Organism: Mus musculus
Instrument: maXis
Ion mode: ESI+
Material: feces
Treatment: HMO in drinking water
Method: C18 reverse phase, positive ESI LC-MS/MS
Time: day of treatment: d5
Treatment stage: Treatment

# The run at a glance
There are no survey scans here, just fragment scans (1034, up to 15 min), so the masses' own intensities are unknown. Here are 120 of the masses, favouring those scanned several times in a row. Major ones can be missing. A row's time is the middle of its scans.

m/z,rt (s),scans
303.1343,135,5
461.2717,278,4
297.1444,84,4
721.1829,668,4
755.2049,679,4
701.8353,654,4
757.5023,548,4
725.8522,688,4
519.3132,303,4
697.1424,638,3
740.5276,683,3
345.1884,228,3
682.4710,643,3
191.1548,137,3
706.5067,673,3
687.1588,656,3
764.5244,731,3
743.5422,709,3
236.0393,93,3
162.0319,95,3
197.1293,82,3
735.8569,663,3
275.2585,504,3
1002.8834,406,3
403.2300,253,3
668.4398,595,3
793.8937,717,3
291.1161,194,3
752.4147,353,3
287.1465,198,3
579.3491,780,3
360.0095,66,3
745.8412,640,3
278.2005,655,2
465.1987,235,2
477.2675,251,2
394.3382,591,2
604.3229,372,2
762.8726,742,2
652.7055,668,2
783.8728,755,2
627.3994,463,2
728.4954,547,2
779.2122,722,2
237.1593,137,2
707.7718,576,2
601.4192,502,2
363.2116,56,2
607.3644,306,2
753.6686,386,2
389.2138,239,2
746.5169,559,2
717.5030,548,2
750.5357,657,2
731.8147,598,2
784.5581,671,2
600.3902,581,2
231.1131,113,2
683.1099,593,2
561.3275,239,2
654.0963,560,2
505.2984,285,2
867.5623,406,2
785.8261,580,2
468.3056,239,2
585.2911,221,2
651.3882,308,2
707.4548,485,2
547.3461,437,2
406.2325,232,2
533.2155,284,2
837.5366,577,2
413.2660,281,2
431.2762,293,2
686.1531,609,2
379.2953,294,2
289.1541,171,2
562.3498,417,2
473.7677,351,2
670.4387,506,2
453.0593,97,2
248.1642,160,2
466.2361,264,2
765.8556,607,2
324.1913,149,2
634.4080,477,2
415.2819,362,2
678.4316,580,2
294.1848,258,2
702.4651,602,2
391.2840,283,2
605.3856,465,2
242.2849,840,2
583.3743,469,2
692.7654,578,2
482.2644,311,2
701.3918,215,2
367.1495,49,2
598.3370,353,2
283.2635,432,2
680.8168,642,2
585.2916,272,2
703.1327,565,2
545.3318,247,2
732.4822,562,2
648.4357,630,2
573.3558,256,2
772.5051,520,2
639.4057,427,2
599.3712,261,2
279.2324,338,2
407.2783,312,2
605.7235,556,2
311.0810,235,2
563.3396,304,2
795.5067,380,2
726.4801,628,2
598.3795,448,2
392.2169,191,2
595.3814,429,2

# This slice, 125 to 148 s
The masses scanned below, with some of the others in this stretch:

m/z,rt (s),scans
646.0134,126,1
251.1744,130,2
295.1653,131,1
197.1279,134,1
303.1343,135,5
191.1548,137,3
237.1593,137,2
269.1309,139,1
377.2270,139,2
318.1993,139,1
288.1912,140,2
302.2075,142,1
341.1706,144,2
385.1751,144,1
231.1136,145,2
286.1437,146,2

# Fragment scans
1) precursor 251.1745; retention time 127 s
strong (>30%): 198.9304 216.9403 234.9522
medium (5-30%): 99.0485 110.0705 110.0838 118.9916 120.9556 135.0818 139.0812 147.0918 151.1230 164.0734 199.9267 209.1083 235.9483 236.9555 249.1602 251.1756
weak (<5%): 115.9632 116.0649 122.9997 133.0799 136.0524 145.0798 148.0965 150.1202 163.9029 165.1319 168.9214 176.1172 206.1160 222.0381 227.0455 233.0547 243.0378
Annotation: Small ions: 151.1230 C9H15N2+, 147.0918 C9H11N2+. No confident formula. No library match.

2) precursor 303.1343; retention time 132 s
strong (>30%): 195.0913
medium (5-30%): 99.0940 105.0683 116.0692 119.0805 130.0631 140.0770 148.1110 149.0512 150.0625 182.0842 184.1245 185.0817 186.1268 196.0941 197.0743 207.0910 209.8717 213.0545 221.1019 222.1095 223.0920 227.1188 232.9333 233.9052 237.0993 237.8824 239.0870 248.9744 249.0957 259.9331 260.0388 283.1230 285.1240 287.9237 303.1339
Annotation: Ion C16H19N2O4+, likely [M+H]+ of C16H18N2O4; structure open. Estimated probability 0.79.
Possible structures for C16H18N2O4 [M+H]+ (probability): Aspergillspin B, OCC(O)C(O)CC(O)c1nccc2c1[nH]c1ccccc12, p=0.39; CC(O)C(=O)Nc1c2c(nc3ccccc13)CC(O)CC2O (in silico), p=0.03; something else, p=0.58
Annotated peaks: m/z 185.0817 C9H13O4+; m/z 195.0913 C13H11N2+; m/z 207.0910 C14H11N2+; m/z 213.0545 C13H9O3+ (C3H10N2O lost); m/z 227.1188 C14H15N2O+ (C2H4O3 lost); m/z 285.1240 C16H17N2O3+ (H2O lost); m/z 303.1339 precursor

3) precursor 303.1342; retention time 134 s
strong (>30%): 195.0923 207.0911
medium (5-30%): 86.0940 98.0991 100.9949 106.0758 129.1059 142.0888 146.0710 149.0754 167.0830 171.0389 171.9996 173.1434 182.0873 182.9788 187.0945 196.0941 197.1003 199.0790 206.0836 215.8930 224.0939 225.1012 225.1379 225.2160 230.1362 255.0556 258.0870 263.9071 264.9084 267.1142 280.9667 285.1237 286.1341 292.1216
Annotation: Ion C16H19N2O4+, likely [M+H]+ of C16H18N2O4; structure open. Estimated probability 0.78.
Annotated peaks: m/z 167.0830 C8H11N2O2+; m/z 195.0923 C13H11N2+; m/z 206.0836 C14H10N2+•; m/z 207.0911 C14H11N2+; m/z 224.0939 C14H12N2O+•; m/z 225.1012 C11H15NO4+•; m/z 225.1379 C15H17N2+ (CH2O4 lost); m/z 267.1142 C16H15N2O2+ (2 H2O lost); m/z 285.1237 C16H17N2O3+ (H2O lost)

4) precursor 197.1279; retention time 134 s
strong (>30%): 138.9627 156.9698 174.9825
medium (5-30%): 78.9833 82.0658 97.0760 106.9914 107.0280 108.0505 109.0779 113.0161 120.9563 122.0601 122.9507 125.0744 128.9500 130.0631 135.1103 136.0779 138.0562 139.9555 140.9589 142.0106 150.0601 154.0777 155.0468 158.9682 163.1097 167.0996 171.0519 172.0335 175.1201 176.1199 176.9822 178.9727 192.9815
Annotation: Ion formula probably C10H17N2O2+. Some main peaks are unassigned, so the spectrum may be mixed.

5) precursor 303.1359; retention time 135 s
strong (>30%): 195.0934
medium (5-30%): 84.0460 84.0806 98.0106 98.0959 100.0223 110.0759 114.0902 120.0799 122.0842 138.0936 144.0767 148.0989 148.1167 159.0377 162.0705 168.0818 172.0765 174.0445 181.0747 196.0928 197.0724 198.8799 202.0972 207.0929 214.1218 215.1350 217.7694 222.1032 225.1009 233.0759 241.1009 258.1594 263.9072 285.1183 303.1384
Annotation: Ion C16H19N2O4+, likely [M+H]+ of C16H18N2O4; structure open. This scan alone may not settle the call. Estimated probability 0.72.
Annotated peaks: m/z 84.0806 C5H10N+; m/z 98.0959 C6H12N+; m/z 168.0818 C12H10N+; m/z 172.0765 C11H10NO+; m/z 181.0747 C9H11NO3+•; m/z 195.0934 C13H11N2+; m/z 197.0724 C12H9N2O+; m/z 207.0929 C14H11N2+; m/z 214.1218 C14H16NO+ (C2H3NO3 lost); m/z 225.1009 C11H15NO4+•; m/z 303.1384 precursor

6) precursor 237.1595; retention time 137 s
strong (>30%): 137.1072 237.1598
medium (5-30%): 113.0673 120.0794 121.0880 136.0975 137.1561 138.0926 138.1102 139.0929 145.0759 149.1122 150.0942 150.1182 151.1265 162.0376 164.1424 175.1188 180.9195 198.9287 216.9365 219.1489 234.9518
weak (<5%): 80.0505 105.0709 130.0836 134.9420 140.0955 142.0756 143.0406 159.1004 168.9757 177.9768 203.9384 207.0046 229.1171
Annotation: Ion C13H21N2O2+, likely [M+H]+ of C13H20N2O2; structure open.

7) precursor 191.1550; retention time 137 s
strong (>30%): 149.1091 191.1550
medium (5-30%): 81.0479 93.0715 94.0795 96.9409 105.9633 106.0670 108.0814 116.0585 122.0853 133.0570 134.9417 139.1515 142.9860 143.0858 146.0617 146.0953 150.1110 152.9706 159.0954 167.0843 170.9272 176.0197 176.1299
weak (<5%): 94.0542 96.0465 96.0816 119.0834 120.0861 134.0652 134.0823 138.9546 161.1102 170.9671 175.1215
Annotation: Ion formula probably C12H19N2+. This scan alone may not settle the call.

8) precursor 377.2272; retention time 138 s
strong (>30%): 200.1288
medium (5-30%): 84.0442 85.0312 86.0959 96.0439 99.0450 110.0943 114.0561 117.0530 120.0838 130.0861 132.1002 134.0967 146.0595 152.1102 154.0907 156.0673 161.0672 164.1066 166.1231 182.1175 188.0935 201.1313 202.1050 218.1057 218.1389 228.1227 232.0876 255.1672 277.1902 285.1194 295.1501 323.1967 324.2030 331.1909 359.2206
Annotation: Ion C17H33N2O7+, likely [M+H]+ of C17H32N2O7; structure open. This scan alone may not settle the call. Estimated probability 0.75.
Annotated peaks: m/z 84.0442 C4H6NO+; m/z 86.0959 C5H12N+; m/z 96.0439 C5H6NO+; m/z 99.0450 C5H7O2+; m/z 114.0561 C5H8NO2+; m/z 130.0861 C6H12NO2+; m/z 134.0967 C9H12N+; m/z 146.0595 C9H8NO+; m/z 164.1066 C10H14NO+; m/z 166.1231 C10H16NO+; m/z 182.1175 C10H16NO2+; m/z 188.0935 C8H14NO4+; m/z 200.1288 C10H18NO3+; m/z 218.1389 C10H20NO4+; m/z 228.1227 C11H18NO4+; m/z 277.1902 C16H25N2O2+; m/z 295.1501 C11H23N2O7+ (C6H10 lost); m/z 323.1967 C17H27N2O4+ (3 H2O lost); m/z 359.2206 C17H31N2O6+ (H2O lost)

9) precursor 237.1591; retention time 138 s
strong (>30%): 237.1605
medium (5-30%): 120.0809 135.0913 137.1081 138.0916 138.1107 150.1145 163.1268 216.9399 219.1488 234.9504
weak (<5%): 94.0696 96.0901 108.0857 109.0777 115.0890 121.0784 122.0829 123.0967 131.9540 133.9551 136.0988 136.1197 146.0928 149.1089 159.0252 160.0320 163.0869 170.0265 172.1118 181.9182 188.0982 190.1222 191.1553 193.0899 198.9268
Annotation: Ion formula probably C13H21N2O2+.

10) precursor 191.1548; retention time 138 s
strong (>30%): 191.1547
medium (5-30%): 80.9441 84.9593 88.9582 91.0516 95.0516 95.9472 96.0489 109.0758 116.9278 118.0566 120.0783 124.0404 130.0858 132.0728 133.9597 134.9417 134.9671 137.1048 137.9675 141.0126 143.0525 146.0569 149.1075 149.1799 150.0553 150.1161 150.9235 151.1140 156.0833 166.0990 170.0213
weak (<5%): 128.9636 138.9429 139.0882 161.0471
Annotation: Ion formula probably C12H19N2+. This scan alone may not settle the call.

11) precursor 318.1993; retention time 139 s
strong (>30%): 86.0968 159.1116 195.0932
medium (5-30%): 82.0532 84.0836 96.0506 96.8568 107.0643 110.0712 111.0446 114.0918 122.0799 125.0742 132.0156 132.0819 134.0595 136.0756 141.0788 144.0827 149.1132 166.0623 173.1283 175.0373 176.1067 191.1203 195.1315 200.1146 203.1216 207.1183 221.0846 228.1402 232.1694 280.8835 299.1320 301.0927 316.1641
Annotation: Small ions: 132.0819 C9H10N+, 110.0712 C5H8N3+, 86.0968 C5H12N+. Often a marker: 110.0712 (histidine immonium), 86.0968 (leucine or isoleucine immonium); isomers are possible. No confident formula. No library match.

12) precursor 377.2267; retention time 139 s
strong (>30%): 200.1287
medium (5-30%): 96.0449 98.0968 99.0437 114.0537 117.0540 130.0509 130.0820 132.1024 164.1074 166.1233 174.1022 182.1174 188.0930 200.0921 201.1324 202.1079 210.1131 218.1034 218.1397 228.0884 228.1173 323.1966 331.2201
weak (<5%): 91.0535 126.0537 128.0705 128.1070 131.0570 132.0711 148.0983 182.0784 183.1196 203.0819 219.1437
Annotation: Ion C17H33N2O7+, likely [M+H]+ of C17H32N2O7; structure open. This scan alone may not settle the call. Estimated probability 0.73.
Annotated peaks: m/z 91.0535 C7H7+; m/z 96.0449 C5H6NO+; m/z 98.0968 C6H12N+; m/z 99.0437 C5H7O2+; m/z 117.0540 C5H9O3+; m/z 128.0705 C6H10NO2+; m/z 128.1070 C7H14NO+; m/z 130.0509 C5H8NO3+; m/z 132.1024 C6H14NO2+; m/z 148.0983 C6H14NO3+; m/z 164.1074 C10H14NO+; m/z 166.1233 C10H16NO+; m/z 182.1174 C10H16NO2+; m/z 188.0930 C8H14NO4+; m/z 200.0921 C9H14NO4+; m/z 200.1287 C10H18NO3+; m/z 202.1079 C9H16NO4+; m/z 203.0819 C11H11N2O2+; m/z 218.1034 C9H16NO5+; m/z 218.1397 C10H20NO4+; m/z 323.1966 C17H27N2O4+ (3 H2O lost)

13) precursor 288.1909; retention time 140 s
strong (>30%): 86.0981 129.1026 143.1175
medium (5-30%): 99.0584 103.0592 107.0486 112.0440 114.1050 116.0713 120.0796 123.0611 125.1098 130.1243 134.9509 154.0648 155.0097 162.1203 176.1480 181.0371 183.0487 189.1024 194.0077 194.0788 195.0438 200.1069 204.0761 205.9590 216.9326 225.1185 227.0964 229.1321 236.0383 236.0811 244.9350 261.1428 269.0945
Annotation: Ion formula C13H26N3O4+; adduct and structure open. This scan alone may not settle the call. Some main peaks are unassigned, so the spectrum may be mixed.

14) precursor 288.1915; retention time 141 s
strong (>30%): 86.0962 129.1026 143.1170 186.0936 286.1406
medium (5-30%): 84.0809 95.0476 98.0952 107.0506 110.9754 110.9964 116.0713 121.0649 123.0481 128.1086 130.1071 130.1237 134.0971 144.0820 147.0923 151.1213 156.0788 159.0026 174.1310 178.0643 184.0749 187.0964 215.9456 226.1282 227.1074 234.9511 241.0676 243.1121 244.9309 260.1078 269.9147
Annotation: Ion formula C13H26N3O4+; adduct and structure open. This scan alone may not settle the call.

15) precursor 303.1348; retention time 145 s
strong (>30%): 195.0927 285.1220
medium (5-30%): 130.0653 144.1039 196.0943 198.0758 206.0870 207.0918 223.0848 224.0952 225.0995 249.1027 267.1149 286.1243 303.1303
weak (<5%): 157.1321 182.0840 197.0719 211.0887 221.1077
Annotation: [M+H]+ of C16H18N2O4; best candidate, uncertain: Aspergillspin B, OCC(O)C(O)CC(O)c1nccc2c1[nH]c1ccccc12. Estimated probability 0.59. Likely class: Harmala alkaloids.
Possible structures for C16H18N2O4 [M+H]+ (probability): Aspergillspin B, OCC(O)C(O)CC(O)c1nccc2c1[nH]c1ccccc12, p=0.59; something else, p=0.41
Annotated peaks: m/z 130.0653 C9H8N+; m/z 195.0927 C13H11N2+; m/z 197.0719 C12H9N2O+; m/z 198.0758 C9H12NO4+; m/z 207.0918 C14H11N2+; m/z 221.1077 C15H13N2+; m/z 225.0995 C11H15NO4+•; m/z 249.1027 C16H13N2O+ (3 H2O lost); m/z 267.1149 C16H15N2O2+ (2 H2O lost)

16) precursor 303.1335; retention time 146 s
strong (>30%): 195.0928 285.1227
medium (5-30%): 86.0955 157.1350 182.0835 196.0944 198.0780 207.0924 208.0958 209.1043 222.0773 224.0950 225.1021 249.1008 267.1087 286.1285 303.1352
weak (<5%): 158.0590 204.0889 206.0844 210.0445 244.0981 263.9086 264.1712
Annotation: [M+H]+ of C16H18N2O4; best candidate, uncertain: Aspergillspin B, OCC(O)C(O)CC(O)c1nccc2c1[nH]c1ccccc12. Estimated probability 0.59. Likely class: Harmala alkaloids.
Possible structures for C16H18N2O4 [M+H]+ (probability): Aspergillspin B, OCC(O)C(O)CC(O)c1nccc2c1[nH]c1ccccc12, p=0.59; something else, p=0.41
Annotated peaks: m/z 195.0928 C13H11N2+; m/z 198.0780 C9H12NO4+; m/z 207.0924 C14H11N2+; m/z 222.0773 C11H12NO4+ (C5H7N lost); m/z 225.1021 C14H13N2O+ (C2H6O3 lost); m/z 244.0981 C14H14NO3+ (C2H5NO lost); m/z 285.1227 C16H17N2O3+ (H2O lost); m/z 303.1352 precursor

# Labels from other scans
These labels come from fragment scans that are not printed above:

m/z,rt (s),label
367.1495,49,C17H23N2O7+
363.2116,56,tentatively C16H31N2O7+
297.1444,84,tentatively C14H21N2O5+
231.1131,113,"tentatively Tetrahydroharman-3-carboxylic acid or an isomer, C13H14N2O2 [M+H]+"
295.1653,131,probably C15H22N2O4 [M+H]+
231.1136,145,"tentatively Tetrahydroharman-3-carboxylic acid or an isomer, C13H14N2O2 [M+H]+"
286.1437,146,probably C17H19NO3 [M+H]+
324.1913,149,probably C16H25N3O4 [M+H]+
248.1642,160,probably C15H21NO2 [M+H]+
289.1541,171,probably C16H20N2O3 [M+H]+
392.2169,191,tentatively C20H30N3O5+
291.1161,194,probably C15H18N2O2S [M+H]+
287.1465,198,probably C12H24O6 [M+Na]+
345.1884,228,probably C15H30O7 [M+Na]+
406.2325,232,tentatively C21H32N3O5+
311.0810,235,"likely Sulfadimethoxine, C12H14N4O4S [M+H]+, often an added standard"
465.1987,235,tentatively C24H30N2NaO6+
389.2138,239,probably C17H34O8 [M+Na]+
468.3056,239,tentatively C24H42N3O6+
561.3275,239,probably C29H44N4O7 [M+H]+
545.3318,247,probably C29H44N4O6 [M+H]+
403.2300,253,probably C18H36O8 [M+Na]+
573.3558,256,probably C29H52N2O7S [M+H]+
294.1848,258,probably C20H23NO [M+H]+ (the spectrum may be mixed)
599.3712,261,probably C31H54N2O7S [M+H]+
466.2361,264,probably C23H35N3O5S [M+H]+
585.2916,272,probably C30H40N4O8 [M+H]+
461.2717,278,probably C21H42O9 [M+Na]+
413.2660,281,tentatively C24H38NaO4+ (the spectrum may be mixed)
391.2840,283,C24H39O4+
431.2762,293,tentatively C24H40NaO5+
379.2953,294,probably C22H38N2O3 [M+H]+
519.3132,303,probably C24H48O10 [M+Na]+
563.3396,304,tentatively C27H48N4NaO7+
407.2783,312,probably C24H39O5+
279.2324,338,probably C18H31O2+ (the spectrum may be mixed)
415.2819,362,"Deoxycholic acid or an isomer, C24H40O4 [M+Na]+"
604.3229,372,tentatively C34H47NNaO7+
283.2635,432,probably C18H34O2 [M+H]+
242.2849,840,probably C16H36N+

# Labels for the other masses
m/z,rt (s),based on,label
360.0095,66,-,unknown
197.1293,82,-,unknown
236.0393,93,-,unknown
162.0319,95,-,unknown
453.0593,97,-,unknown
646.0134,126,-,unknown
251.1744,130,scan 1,unknown
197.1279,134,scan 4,tentatively C10H17N2O2+ (the spectrum may be mixed)
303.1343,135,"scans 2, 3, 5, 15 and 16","tentatively Aspergillspin B, C16H18N2O4 [M+H]+"
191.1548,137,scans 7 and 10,tentatively C12H19N2+
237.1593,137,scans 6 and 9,probably C13H20N2O2 [M+H]+
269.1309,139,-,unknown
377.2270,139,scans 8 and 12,probably C17H32N2O7 [M+H]+
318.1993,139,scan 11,unknown
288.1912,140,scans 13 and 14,probably C13H26N3O4+ (the spectrum may be mixed)
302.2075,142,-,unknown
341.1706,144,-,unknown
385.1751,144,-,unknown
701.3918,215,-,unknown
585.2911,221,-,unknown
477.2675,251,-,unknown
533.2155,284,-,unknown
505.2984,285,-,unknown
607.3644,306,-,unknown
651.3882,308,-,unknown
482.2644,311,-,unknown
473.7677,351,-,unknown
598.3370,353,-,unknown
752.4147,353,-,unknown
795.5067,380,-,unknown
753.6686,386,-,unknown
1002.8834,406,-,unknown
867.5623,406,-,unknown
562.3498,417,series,"likely a PEG-type polymer or detergent, in a series 44.026 Da apart in neutral mass"
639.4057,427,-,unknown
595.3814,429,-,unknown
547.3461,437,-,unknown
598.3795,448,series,"likely a PEG-type polymer or detergent, in a series 44.026 Da apart in neutral mass"
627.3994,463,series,"likely a PEG-type polymer or detergent, in a series 44.026 Da apart in neutral mass"
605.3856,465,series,"likely a PEG-type polymer or detergent, in a series 44.026 Da apart in neutral mass"
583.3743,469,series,"likely a PEG-type polymer or detergent, in a series 44.026 Da apart in neutral mass"
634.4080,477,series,"likely a PEG-type polymer or detergent, in a series 44.026 Da apart in neutral mass"
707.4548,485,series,"likely a PEG-type polymer or detergent, in a series 44.026 Da apart in neutral mass"
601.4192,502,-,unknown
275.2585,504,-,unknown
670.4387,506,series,"likely a PEG-type polymer or detergent, in a series 44.026 Da apart in neutral mass"
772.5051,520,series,"likely a PEG-type polymer or detergent, in a series 44.026 Da apart in neutral mass"
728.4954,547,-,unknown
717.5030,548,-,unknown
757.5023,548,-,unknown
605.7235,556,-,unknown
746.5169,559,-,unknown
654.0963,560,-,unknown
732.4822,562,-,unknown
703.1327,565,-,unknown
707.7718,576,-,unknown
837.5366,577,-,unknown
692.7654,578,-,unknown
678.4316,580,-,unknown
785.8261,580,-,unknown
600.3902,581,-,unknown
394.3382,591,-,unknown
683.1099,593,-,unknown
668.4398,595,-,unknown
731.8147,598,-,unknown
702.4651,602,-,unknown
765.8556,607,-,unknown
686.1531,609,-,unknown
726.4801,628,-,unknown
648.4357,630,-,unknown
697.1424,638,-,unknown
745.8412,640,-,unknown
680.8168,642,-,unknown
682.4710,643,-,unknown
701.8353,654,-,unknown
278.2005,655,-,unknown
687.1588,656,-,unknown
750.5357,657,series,"likely a PEG-type polymer or detergent, in a series 44.026 Da apart in neutral mass"
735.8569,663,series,"likely a PEG-type polymer or detergent, in a series 44.026 Da apart in neutral mass"
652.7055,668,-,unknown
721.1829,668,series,"likely a PEG-type polymer or detergent, in a series 44.026 Da apart in neutral mass"
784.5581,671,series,"likely a PEG-type polymer or detergent, in a series 44.026 Da apart in neutral mass"
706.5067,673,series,"likely a PEG-type polymer or detergent, in a series 44.026 Da apart in neutral mass"
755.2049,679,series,"likely a PEG-type polymer or detergent, in a series 44.026 Da apart in neutral mass"
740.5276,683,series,"likely a PEG-type polymer or detergent, in a series 44.026 Da apart in neutral mass"
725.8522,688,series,"likely a PEG-type polymer or detergent, in a series 44.026 Da apart in neutral mass"
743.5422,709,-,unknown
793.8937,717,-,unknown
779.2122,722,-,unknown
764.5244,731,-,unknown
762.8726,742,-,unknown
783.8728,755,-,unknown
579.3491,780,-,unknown